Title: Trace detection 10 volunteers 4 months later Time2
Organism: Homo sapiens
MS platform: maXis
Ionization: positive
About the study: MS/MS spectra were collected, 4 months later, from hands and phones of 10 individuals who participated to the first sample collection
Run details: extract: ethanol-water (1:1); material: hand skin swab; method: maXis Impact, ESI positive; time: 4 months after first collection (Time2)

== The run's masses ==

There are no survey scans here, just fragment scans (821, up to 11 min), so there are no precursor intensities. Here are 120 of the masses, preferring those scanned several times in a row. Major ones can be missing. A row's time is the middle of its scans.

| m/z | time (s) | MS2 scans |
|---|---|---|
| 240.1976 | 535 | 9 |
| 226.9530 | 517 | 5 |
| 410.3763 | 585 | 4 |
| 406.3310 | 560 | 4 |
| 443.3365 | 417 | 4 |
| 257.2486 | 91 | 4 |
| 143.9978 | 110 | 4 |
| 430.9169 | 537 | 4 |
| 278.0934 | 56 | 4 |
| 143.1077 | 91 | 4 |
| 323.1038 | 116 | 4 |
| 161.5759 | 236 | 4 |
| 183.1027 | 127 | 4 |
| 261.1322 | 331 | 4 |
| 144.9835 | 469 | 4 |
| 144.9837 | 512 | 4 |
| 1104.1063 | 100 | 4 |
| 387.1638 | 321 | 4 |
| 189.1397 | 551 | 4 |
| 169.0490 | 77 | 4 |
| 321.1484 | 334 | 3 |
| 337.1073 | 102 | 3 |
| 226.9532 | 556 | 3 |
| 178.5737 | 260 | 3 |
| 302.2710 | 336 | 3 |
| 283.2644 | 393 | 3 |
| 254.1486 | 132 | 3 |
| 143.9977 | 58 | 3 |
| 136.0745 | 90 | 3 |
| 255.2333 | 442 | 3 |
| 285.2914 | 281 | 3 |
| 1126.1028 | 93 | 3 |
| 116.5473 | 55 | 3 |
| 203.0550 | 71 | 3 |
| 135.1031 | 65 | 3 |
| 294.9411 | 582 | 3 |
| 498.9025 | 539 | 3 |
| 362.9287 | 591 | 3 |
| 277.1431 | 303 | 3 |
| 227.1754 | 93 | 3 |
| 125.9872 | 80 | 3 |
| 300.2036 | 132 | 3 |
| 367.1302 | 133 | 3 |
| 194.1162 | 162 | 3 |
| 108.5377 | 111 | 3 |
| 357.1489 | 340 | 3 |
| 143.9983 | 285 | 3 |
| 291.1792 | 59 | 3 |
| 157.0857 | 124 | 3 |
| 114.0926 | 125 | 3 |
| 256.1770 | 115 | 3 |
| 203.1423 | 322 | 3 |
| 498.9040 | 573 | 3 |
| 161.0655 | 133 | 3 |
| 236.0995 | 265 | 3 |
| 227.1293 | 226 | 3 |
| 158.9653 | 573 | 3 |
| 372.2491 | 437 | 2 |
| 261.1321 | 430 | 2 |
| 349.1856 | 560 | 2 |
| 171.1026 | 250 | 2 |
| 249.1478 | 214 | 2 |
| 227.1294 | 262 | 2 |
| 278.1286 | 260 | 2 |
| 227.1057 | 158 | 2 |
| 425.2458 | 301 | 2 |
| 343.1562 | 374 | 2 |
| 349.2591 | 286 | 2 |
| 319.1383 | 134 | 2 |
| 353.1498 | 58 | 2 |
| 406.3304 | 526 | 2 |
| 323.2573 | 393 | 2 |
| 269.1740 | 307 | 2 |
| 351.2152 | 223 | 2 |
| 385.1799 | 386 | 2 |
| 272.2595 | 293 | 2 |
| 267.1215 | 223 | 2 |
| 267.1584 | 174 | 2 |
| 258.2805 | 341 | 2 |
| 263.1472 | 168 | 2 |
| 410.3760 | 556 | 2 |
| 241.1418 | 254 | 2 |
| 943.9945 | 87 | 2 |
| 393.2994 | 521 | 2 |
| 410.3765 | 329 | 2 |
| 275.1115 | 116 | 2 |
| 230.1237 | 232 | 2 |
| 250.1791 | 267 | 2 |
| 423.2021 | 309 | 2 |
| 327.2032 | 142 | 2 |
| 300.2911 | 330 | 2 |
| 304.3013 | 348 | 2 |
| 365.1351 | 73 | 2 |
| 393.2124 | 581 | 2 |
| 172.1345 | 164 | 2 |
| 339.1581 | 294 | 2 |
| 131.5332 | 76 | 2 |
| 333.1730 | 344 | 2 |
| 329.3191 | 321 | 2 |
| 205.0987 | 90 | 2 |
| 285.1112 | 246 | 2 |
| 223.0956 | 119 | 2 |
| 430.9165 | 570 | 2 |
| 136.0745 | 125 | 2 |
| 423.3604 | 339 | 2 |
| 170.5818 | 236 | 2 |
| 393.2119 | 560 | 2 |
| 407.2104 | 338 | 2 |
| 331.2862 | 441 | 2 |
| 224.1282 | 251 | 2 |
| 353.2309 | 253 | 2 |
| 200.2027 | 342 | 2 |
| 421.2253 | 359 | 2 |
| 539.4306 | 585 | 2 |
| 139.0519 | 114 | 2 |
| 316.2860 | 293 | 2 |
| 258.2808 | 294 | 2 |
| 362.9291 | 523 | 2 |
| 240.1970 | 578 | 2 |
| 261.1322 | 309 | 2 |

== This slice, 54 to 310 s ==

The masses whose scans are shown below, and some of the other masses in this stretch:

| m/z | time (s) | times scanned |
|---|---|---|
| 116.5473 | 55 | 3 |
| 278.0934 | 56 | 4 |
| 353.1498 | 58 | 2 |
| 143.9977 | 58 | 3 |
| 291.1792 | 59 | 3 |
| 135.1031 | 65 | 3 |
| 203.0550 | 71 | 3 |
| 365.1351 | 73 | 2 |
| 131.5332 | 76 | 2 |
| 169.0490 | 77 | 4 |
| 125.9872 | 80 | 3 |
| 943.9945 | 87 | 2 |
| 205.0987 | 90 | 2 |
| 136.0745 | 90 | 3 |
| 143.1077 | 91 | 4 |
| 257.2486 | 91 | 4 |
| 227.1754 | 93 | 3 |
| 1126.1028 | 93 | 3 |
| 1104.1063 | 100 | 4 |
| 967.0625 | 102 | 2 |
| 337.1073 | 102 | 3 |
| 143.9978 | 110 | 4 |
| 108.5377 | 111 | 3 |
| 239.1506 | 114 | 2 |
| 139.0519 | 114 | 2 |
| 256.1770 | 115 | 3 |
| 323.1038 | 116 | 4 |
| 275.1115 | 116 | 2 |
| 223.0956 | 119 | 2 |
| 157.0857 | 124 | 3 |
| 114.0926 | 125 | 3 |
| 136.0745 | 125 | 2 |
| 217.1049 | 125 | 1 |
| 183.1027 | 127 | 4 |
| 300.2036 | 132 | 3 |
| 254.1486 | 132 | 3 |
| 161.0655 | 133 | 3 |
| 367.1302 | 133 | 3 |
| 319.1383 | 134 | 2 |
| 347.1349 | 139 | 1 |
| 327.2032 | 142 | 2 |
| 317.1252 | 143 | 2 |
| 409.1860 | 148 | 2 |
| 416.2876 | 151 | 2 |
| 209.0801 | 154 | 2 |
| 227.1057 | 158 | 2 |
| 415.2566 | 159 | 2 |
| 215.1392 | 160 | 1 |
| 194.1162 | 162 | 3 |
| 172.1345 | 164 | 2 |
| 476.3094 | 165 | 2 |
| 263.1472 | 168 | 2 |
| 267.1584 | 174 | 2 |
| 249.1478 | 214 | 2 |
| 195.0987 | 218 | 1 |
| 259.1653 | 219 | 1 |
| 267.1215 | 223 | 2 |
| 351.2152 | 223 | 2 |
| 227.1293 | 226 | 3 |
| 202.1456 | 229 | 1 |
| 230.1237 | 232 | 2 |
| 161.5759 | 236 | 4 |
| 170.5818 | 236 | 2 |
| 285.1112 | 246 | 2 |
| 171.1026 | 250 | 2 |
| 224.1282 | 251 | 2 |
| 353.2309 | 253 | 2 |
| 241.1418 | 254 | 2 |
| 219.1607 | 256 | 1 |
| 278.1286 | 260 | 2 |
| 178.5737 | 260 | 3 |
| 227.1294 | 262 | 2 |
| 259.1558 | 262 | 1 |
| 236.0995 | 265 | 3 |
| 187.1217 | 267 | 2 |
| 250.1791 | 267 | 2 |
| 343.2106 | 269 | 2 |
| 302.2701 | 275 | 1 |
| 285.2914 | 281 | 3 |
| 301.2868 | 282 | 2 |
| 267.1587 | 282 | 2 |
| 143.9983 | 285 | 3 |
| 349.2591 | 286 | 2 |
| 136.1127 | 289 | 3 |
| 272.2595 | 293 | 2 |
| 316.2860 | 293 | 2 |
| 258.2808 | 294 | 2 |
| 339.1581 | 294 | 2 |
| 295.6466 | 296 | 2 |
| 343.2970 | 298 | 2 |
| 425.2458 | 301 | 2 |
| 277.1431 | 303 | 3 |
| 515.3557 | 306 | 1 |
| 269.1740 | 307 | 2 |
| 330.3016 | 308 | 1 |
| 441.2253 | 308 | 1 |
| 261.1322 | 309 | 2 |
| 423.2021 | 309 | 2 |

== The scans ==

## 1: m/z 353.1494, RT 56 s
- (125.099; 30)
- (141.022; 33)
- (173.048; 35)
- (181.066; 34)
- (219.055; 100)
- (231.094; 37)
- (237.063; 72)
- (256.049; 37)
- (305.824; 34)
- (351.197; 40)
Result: Best ion formula, uncertain: C20H21N2O4+. A better scan would help confirm this. Much of the strong signal is not assigned to this ion.

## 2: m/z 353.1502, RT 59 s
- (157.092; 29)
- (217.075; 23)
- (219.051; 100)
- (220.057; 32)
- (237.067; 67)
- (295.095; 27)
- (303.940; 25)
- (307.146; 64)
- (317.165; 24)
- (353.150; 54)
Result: Best ion formula, uncertain: C20H21N2O4+. A better scan would help confirm this. Much of the strong signal is not assigned to this ion.

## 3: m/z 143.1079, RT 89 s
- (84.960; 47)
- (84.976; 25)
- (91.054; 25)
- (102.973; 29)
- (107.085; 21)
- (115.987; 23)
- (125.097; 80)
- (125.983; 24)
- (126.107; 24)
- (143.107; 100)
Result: Best ion formula, uncertain: C8H15O2+.

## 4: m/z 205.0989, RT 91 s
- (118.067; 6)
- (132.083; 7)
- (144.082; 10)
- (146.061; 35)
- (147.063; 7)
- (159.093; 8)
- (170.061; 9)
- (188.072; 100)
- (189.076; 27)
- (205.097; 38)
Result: [M+H]+ of C11H12N2O2, probably Tryptophan, NC(Cc1c[nH]c2ccccc12)C(=O)O. (p = 0.82). Class: Indoles and derivatives.
Candidates for C11H12N2O2 [M+H]+, with the chance of each:
- 0.82 Tryptophan, NC(Cc1c[nH]c2ccccc12)C(=O)O
- 0.18 something else
Annotated peaks:
- 205.097 = precursor
- 188.072 = C11H10NO2+ (NH3 lost)
- 170.061 = C11H8NO+ (H2O + NH3 lost)
- 159.093 = C10H11N2+ tryptophan immonium
- 146.061 = C9H8NO+ (C2H5NO lost)
- 144.082 = C10H10N+ (CH3NO2 lost)

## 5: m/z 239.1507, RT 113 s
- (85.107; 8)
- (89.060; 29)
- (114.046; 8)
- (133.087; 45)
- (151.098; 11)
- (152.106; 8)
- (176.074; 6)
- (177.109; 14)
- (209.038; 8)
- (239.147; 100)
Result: Tentatively pentaethylene glycol, OCCOCCOCCOCCOCCO or a related isomer (C10H22O6, [M+H]+).

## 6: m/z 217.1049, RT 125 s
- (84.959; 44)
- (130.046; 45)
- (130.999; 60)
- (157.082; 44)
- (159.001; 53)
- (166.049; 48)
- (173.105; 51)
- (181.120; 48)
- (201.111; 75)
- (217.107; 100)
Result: Best ion formula, uncertain: C10H17O5+. Another ion of the same compound would help confirm this. Much of the strong signal is not assigned to this ion.

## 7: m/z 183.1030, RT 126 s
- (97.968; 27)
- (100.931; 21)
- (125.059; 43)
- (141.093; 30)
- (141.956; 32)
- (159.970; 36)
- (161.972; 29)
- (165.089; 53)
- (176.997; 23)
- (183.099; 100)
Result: Best ion formula, uncertain: C10H15O3+. Much of the strong signal is not assigned to this ion.

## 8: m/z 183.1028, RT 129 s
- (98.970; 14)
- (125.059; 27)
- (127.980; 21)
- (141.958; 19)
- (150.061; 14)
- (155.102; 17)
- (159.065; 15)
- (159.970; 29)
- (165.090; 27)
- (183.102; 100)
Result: Best ion formula, uncertain: C10H15O3+. Much of the strong signal is not assigned to this ion.

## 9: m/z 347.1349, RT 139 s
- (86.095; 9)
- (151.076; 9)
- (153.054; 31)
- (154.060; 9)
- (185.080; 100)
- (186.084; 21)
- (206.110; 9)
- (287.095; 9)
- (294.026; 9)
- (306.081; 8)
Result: Likely formula C15H22O9 ([M+H]+, ion C15H23O9+). (p = 0.81).
Annotated peaks:
- 185.080 = C9H13O4+
- 153.054 = C8H9O3+
- 151.076 = C9H11O2+

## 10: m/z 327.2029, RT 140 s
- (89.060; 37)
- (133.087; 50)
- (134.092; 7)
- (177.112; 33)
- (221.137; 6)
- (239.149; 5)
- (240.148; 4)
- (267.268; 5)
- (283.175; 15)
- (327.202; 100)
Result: heptaethylene glycol, OCCOCCOCCOCCOCCOCCOCCO; C14H30O8, [M+H]+. No standard was run. (p = 0.92). Class: Organooxygen compounds.
Candidates for C14H30O8 [M+H]+, with the chance of each:
- 0.92 heptaethylene glycol, OCCOCCOCCOCCOCCOCCOCCO
- 0.08 something else
Annotated peaks:
- 327.202 = precursor
- 283.175 = C12H27O7+ (C2H4O lost)
- 239.149 = C10H23O6+ (*OCCOCCOCCOCCOCCO)
- 221.137 = C10H21O5+ (*CCOCCOCCOCCOCCO)
- 177.112 = C8H17O4+ (*CCOCCOCCOCCO)
- 133.087 = C6H13O3+ (*CCOCCOCCO)
- 89.060 = C4H9O2+ (*CCOCCO)

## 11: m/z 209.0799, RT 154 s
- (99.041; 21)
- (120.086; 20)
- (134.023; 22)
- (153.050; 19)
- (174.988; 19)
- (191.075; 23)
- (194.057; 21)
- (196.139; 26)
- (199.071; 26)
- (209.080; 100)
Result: Best ion formula, uncertain: C11H13O4+. Another ion of the same compound would help confirm this. Much of the strong signal is not assigned to this ion.

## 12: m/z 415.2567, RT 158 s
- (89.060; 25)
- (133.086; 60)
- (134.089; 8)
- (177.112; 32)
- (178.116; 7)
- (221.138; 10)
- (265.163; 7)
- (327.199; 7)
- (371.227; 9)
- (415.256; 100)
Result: [M+H]+ of C18H38O10, probably Nonaethylene glycol, OCCOCCOCCOCCOCCOCCOCCOCCOCCO. (p = 0.82). Class: Organooxygen compounds.
Candidates for C18H38O10 [M+H]+, with the chance of each:
- 0.82 Nonaethylene glycol, OCCOCCOCCOCCOCCOCCOCCOCCOCCO
- 0.18 something else
Annotated peaks:
- 415.256 = precursor
- 371.227 = C16H35O9+ (C2H4O lost)
- 327.199 = C14H31O8+ (*OCCOCCOCCOCCOCCOCCOCCO)
- 265.163 = C12H25O6+ (*CCOCCOCCOCCOCCOCCO)
- 221.138 = C10H21O5+ (*CCOCCOCCOCCOCCO)
- 177.112 = C8H17O4+ (*CCOCCOCCOCCO)
- 133.086 = C6H13O3+ (*CCOCCOCCO)
- 89.060 = C4H9O2+ (*CCOCCO)

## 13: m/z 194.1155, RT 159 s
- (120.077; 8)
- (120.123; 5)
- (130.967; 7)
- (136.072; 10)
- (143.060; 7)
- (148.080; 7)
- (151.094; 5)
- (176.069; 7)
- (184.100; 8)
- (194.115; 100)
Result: Best ion formula, uncertain: C9H17NNaO2+. Another ion of the same compound would help confirm this.

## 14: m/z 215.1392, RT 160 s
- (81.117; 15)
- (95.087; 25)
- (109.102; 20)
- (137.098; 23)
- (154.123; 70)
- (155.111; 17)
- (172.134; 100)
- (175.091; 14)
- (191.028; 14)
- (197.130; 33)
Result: Likely formula C10H18N2O3 ([M+H]+, ion C10H19N2O3+). (p = 0.73).
Candidates for C10H18N2O3 [M+H]+, with the chance of each:
- 0.25 Dethiobiotin, CC1NC(=O)NC1CCCCCC(=O)O
- 0.75 something else
Annotated peaks:
- 197.130 = C10H17N2O2+ (H2O lost)
- 172.134 = C9H18NO2+ (HNCO lost)
- 154.123 = C9H16NO+ (CH3NO2 lost)
- 109.102 = C8H13+
- 95.087 = C7H11+

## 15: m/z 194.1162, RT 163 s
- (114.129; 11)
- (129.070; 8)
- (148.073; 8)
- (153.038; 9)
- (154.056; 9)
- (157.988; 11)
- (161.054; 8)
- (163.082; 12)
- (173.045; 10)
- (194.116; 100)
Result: Best ion formula, uncertain: C9H17NNaO2+. Another ion of the same compound would help confirm this.

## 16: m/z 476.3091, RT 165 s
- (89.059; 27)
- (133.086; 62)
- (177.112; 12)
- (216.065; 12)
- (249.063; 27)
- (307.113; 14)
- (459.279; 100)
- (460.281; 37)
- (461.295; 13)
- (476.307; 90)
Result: Tentatively decaethylene glycol, OCCOCCOCCOCCOCCOCCOCCOCCOCCOCCO or a related isomer (C20H42O11, [M+NH4]+). (p = 0.58).
Candidates for C20H42O11 [M+NH4]+, with the chance of each:
- 0.43 decaethylene glycol, OCCOCCOCCOCCOCCOCCOCCOCCOCCOCCO
- 0.57 something else
Annotated peaks:
- 476.307 = precursor
- 459.279 = C20H43O11+ (NH3 lost)
- 177.112 = C8H17O4+
- 133.086 = C6H13O3+
- 89.059 = C4H9O2+

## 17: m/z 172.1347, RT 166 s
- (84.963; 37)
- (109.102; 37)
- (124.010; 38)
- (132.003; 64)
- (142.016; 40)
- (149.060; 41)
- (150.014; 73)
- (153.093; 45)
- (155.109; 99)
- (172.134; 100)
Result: Best ion formula, uncertain: C9H18NO2+. Much of the strong signal is not assigned to this ion.

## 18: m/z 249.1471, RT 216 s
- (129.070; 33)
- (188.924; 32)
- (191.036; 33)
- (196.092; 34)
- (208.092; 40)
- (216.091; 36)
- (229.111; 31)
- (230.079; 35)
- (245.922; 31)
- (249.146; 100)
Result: Best ion formula, uncertain: C15H21O3+. Another ion of the same compound would help confirm this. Much of the strong signal is not assigned to this ion.

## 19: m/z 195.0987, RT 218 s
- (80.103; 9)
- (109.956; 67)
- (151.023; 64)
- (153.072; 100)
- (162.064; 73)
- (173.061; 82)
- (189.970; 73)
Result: Composition C9H16NaO3+; not identified further. Another ion of the same compound would help confirm this.

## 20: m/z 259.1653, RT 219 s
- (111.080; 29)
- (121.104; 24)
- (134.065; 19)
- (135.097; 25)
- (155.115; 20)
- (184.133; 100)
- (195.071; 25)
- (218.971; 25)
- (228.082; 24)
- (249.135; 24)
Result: Composition C12H23N2O4+; not identified further. A better scan would help confirm this.

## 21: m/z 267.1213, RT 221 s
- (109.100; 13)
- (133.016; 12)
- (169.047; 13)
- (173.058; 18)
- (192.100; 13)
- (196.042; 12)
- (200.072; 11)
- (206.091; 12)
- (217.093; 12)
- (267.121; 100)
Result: Best ion formula, uncertain: C12H20NaO5+. Another ion of the same compound would help confirm this.

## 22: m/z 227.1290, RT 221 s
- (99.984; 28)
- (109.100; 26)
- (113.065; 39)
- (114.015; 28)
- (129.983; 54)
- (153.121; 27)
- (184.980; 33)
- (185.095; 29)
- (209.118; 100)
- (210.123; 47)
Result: Best ion formula, uncertain: C12H19O4+. Much of the strong signal is not assigned to this ion.

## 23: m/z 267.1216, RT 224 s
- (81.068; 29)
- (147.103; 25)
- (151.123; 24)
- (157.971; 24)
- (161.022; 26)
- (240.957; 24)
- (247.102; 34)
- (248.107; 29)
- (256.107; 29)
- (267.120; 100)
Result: Best ion formula, uncertain: C12H20NaO5+. Another ion of the same compound would help confirm this. Much of the strong signal is not assigned to this ion.

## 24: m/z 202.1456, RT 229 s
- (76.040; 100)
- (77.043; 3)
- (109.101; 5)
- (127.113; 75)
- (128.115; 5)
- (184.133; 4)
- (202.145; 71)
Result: Capryloylglycine, CCCCCCCC(=O)NCC(=O)O; C10H19NO3, [M+H]+. No standard was run. (p = 1.00). Class: Carboxylic acids and derivatives.
Candidates for C10H19NO3 [M+H]+, with the chance of each:
- 1.00 Capryloylglycine, CCCCCCCC(=O)NCC(=O)O
- 0.00 something else
Annotated peaks:
- 202.145 = precursor
- 127.113 = C8H15O+ (*C(=O)CCCCCCC)
- 109.101 = C8H13+ (C2H7NO3 lost)
- 76.040 = C2H6NO2+

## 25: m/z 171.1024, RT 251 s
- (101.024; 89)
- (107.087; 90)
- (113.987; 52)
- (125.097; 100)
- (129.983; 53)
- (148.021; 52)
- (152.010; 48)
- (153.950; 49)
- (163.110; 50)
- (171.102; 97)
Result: Best ion formula, uncertain: C9H15O3+. A better scan would help confirm this. Much of the strong signal is not assigned to this ion.

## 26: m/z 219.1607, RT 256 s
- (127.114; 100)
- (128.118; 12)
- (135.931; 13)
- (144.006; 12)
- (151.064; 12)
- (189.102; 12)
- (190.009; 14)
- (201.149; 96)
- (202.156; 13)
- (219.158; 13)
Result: Best ion formula, uncertain: C11H23O4+. Much of the strong signal is not assigned to this ion.

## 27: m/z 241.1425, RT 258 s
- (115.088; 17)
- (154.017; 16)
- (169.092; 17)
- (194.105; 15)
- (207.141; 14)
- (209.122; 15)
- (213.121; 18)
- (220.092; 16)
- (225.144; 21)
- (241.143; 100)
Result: Composition C13H21O4+; not identified further. Another ion of the same compound would help confirm this. Much of the strong signal is not assigned to this ion.

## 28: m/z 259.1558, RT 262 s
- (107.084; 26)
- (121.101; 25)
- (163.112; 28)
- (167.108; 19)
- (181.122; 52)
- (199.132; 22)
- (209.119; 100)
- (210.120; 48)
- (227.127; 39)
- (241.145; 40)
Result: Likely formula C13H22O5 ([M+H]+, ion C13H23O5+). (p = 0.90).
Annotated peaks:
- 241.145 = C13H21O4+ (H2O lost)
- 227.127 = C12H19O4+ (CH4O lost)
- 209.119 = C12H17O3+
- 199.132 = C11H19O3+ (C2H4O2 lost)
- 181.122 = C11H17O2+ (C2H6O3 lost)
- 167.108 = C10H15O2+ (C3H8O3 lost)
- 163.112 = C11H15O+
- 121.101 = C9H13+
- 107.084 = C8H11+

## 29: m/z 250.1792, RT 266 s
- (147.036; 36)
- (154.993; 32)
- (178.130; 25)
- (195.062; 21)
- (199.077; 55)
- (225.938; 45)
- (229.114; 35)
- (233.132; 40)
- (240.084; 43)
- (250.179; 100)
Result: Best ion formula, uncertain: C15H24NO2+. A better scan would help confirm this. Much of the strong signal is not assigned to this ion.

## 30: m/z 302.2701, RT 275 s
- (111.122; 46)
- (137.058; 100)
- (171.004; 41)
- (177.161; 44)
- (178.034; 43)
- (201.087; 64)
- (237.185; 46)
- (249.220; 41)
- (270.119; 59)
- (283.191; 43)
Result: Best ion formula, uncertain: C17H36NO3+. A better scan would help confirm this. Much of the strong signal is not assigned to this ion.

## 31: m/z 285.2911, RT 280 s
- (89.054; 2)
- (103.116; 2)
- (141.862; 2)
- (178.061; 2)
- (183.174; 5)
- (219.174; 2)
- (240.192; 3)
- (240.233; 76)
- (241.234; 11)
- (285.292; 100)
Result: Best ion formula, uncertain: C17H37N2O+. (p = 0.60).
Candidates for C17H36N2O [M+H]+, with the chance of each:
- 0.11 N-[3-(Dimethylamino)propyl]dodecanamide, CCCCCCCCCCCC(=O)NCCCN(C)C
- 0.10 N-[2-(dimethylamino)ethyl]tridecanamide, CCCCCCCCCCCCC(=O)NCCN(C)C
- 0.04 N-[3-(ethylamino)propyl]dodecanamide, CCCCCCCCCCCC(=O)NCCCNCC
- 0.75 something else
Annotated peaks:
- 285.292 = precursor
- 240.233 = C15H30NO+ (C2H7N lost)
- 183.174 = C12H23O+

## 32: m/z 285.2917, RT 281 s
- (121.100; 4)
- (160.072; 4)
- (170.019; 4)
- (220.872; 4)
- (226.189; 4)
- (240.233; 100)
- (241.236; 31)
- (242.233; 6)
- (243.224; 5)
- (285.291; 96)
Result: Best ion formula, uncertain: C17H37N2O+. (p = 0.52).
Candidates for C17H36N2O [M+H]+, with the chance of each:
- 0.15 N-[2-(dimethylamino)ethyl]tridecanamide, CCCCCCCCCCCCC(=O)NCCN(C)C
- 0.07 N-[3-(Dimethylamino)propyl]dodecanamide, CCCCCCCCCCCC(=O)NCCCN(C)C
- 0.04 N-[3-(ethylamino)propyl]dodecanamide, CCCCCCCCCCCC(=O)NCCCNCC
- 0.74 something else
Annotated peaks:
- 285.291 = precursor
- 240.233 = C15H30NO+ (C2H7N lost)
- 121.100 = C9H13+

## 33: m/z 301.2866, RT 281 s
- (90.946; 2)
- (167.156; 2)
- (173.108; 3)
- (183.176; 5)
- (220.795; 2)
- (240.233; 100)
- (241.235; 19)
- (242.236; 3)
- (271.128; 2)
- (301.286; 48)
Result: Tentatively lauramidopropyl dimethylamine oxide, CCCCCCCCCCCC(=O)NCCC[N+](C)(C)[O-] or a related isomer (C17H36N2O2, [M+H]+). A better scan would help confirm this. (p = 0.50).
Annotated peaks:
- 301.286 = precursor
- 240.233 = C15H30NO+ (C2H7NO lost)
- 183.176 = C12H23O+

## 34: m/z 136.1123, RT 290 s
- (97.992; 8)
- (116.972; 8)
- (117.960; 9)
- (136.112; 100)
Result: Best ion formula, uncertain: C9H14N+.

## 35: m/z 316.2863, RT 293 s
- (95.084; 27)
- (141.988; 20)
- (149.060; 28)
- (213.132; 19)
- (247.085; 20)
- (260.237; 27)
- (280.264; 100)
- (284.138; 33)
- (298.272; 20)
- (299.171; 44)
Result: Best ion formula, uncertain: C18H38NO3+. Much of the strong signal is not assigned to this ion.

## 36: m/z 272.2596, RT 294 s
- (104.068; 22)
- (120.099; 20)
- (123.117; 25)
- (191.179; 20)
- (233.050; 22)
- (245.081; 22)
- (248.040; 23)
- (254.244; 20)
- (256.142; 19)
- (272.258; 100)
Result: Best ion formula, uncertain: C16H34NO2+. Much of the strong signal is not assigned to this ion.

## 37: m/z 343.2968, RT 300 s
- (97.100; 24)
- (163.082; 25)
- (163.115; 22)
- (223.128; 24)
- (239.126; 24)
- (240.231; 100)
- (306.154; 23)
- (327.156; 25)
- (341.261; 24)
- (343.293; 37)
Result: Best ion formula, uncertain: C19H39N2O3+. Much of the strong signal is not assigned to this ion.

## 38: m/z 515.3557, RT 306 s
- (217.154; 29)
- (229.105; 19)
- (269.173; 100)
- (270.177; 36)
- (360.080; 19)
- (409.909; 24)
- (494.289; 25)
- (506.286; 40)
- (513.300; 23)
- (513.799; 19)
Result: Best ion formula, uncertain: C26H52NaO8+. Another ion of the same compound would help confirm this. Much of the strong signal is not assigned to this ion.

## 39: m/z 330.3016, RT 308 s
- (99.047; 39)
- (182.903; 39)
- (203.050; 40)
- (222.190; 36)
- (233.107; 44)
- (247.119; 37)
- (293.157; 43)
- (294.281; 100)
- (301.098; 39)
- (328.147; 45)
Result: Best ion formula, uncertain: C19H40NO3+. A better scan would help confirm this. Much of the strong signal is not assigned to this ion.

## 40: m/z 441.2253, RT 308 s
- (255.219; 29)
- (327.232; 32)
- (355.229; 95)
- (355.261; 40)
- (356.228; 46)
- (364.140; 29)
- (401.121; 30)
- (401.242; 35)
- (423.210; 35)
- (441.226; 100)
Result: Best ion formula, uncertain: C24H34NaO6+. Much of the strong signal is not assigned to this ion.

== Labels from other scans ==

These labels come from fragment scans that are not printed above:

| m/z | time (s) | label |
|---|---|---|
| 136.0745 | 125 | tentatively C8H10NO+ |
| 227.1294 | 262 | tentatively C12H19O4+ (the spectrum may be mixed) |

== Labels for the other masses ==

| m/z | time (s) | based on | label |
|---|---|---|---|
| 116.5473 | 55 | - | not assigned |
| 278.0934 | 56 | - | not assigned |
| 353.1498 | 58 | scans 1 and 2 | tentatively C20H21N2O4+ (the spectrum may be mixed) |
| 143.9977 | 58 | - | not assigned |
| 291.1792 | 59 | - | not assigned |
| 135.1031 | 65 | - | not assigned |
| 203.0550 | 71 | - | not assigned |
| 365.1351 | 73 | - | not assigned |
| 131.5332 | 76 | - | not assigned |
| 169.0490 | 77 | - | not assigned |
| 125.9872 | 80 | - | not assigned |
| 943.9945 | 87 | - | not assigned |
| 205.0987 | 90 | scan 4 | likely Tryptophan, C11H12N2O2 [M+H]+ |
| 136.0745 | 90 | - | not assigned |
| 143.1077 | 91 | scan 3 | tentatively C8H15O2+ |
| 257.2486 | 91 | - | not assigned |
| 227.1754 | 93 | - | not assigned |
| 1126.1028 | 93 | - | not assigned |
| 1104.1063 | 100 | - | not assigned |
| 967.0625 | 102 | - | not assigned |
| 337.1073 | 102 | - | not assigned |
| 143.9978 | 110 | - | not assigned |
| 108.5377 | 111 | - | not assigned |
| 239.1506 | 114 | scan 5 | tentatively pentaethylene glycol or an isomer, C10H22O6 [M+H]+, usually a lab contaminant |
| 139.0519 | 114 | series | probably an ethoxylated polymer, one of a series 44.026 Da apart in neutral mass |
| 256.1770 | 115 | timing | probably [M+NH4]+ of the molecule that gives 239.1506 (tentatively pentaethylene glycol or an isomer), usually a lab contaminant |
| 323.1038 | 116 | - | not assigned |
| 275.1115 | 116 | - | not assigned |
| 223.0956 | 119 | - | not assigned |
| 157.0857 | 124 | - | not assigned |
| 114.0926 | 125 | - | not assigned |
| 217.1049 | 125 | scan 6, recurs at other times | tentatively C10H17O5+ (the spectrum may be mixed) (perhaps background, or a peak's tail) |
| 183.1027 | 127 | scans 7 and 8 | tentatively C10H15O3+ (the spectrum may be mixed) |
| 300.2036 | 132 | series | probably an ethoxylated polymer, one of a series 44.026 Da apart in neutral mass |
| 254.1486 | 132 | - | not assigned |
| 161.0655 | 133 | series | probably an ethoxylated polymer, one of a series 44.026 Da apart in neutral mass |
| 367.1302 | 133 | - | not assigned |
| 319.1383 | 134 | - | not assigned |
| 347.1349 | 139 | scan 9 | probably C15H22O9 [M+H]+ |
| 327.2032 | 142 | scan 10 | heptaethylene glycol, C14H30O8 [M+H]+, usually a lab contaminant |
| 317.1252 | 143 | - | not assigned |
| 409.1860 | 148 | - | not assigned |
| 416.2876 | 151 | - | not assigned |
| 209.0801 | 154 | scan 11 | tentatively C11H13O4+ (the spectrum may be mixed) |
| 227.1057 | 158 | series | probably an ethoxylated polymer, one of a series 44.026 Da apart in neutral mass |
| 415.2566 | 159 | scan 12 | likely Nonaethylene glycol, C18H38O10 [M+H]+, usually a lab contaminant |
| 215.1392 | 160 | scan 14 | probably C10H18N2O3 [M+H]+ |
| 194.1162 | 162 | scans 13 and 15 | tentatively C9H17NNaO2+ |
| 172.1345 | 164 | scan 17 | tentatively C9H18NO2+ (the spectrum may be mixed) |
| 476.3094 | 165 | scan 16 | tentatively decaethylene glycol or an isomer, C20H42O11 [M+NH4]+, usually a lab contaminant |
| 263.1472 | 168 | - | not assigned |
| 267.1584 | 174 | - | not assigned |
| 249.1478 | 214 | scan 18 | tentatively C15H21O3+ (the spectrum may be mixed) |
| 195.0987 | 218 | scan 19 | probably C9H16NaO3+ |
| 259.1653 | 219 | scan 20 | probably C12H23N2O4+ |
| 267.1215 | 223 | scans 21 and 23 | tentatively C12H20NaO5+ |
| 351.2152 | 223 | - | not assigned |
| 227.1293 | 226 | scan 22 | tentatively C12H19O4+ (the spectrum may be mixed) |
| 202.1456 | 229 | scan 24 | Capryloylglycine, C10H19NO3 [M+H]+ |
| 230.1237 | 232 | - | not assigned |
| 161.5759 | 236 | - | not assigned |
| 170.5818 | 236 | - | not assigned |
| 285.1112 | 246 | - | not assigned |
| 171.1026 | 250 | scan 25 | tentatively C9H15O3+ (the spectrum may be mixed) |
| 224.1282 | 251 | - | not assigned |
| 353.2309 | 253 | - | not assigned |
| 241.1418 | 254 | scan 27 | probably C13H21O4+ (the spectrum may be mixed) |
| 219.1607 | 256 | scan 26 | tentatively C11H23O4+ (the spectrum may be mixed) |
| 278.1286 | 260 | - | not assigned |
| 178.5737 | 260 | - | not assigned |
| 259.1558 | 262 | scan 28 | probably C13H22O5 [M+H]+ |
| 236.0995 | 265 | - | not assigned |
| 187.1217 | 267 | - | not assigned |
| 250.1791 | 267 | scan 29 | tentatively C15H24NO2+ (the spectrum may be mixed) |
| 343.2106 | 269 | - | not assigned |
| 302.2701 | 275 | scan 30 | tentatively C17H36NO3+ (the spectrum may be mixed) |
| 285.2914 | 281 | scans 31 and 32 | tentatively C17H37N2O+ |
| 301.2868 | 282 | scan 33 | tentatively lauramidopropyl dimethylamine oxide or an isomer, C17H36N2O2 [M+H]+, usually a lab contaminant |
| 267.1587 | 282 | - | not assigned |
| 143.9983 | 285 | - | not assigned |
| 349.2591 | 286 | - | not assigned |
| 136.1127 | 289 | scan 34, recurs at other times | tentatively C9H14N+ (perhaps background, or a peak's tail) |
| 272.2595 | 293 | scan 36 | tentatively C16H34NO2+ (the spectrum may be mixed) |
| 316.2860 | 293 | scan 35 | tentatively C18H38NO3+ (the spectrum may be mixed) |
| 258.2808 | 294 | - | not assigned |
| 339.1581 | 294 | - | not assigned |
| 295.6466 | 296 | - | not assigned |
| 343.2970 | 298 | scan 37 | tentatively C19H39N2O3+ (the spectrum may be mixed) |
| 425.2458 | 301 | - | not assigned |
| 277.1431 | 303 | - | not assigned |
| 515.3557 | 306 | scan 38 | tentatively C26H52NaO8+ (the spectrum may be mixed) |
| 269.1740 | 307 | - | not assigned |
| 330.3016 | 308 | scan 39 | tentatively C19H40NO3+ (the spectrum may be mixed) |
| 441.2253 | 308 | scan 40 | tentatively C24H34NaO6+ (the spectrum may be mixed) |
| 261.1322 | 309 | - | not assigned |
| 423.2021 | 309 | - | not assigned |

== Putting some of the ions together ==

- At 114 s, 2 masses probably come from one molecule, tentatively pentaethylene glycol or an isomer (C10H22O6), usually a lab contaminant: 239.1506 [M+H]+ and 256.1770 [M+NH4]+.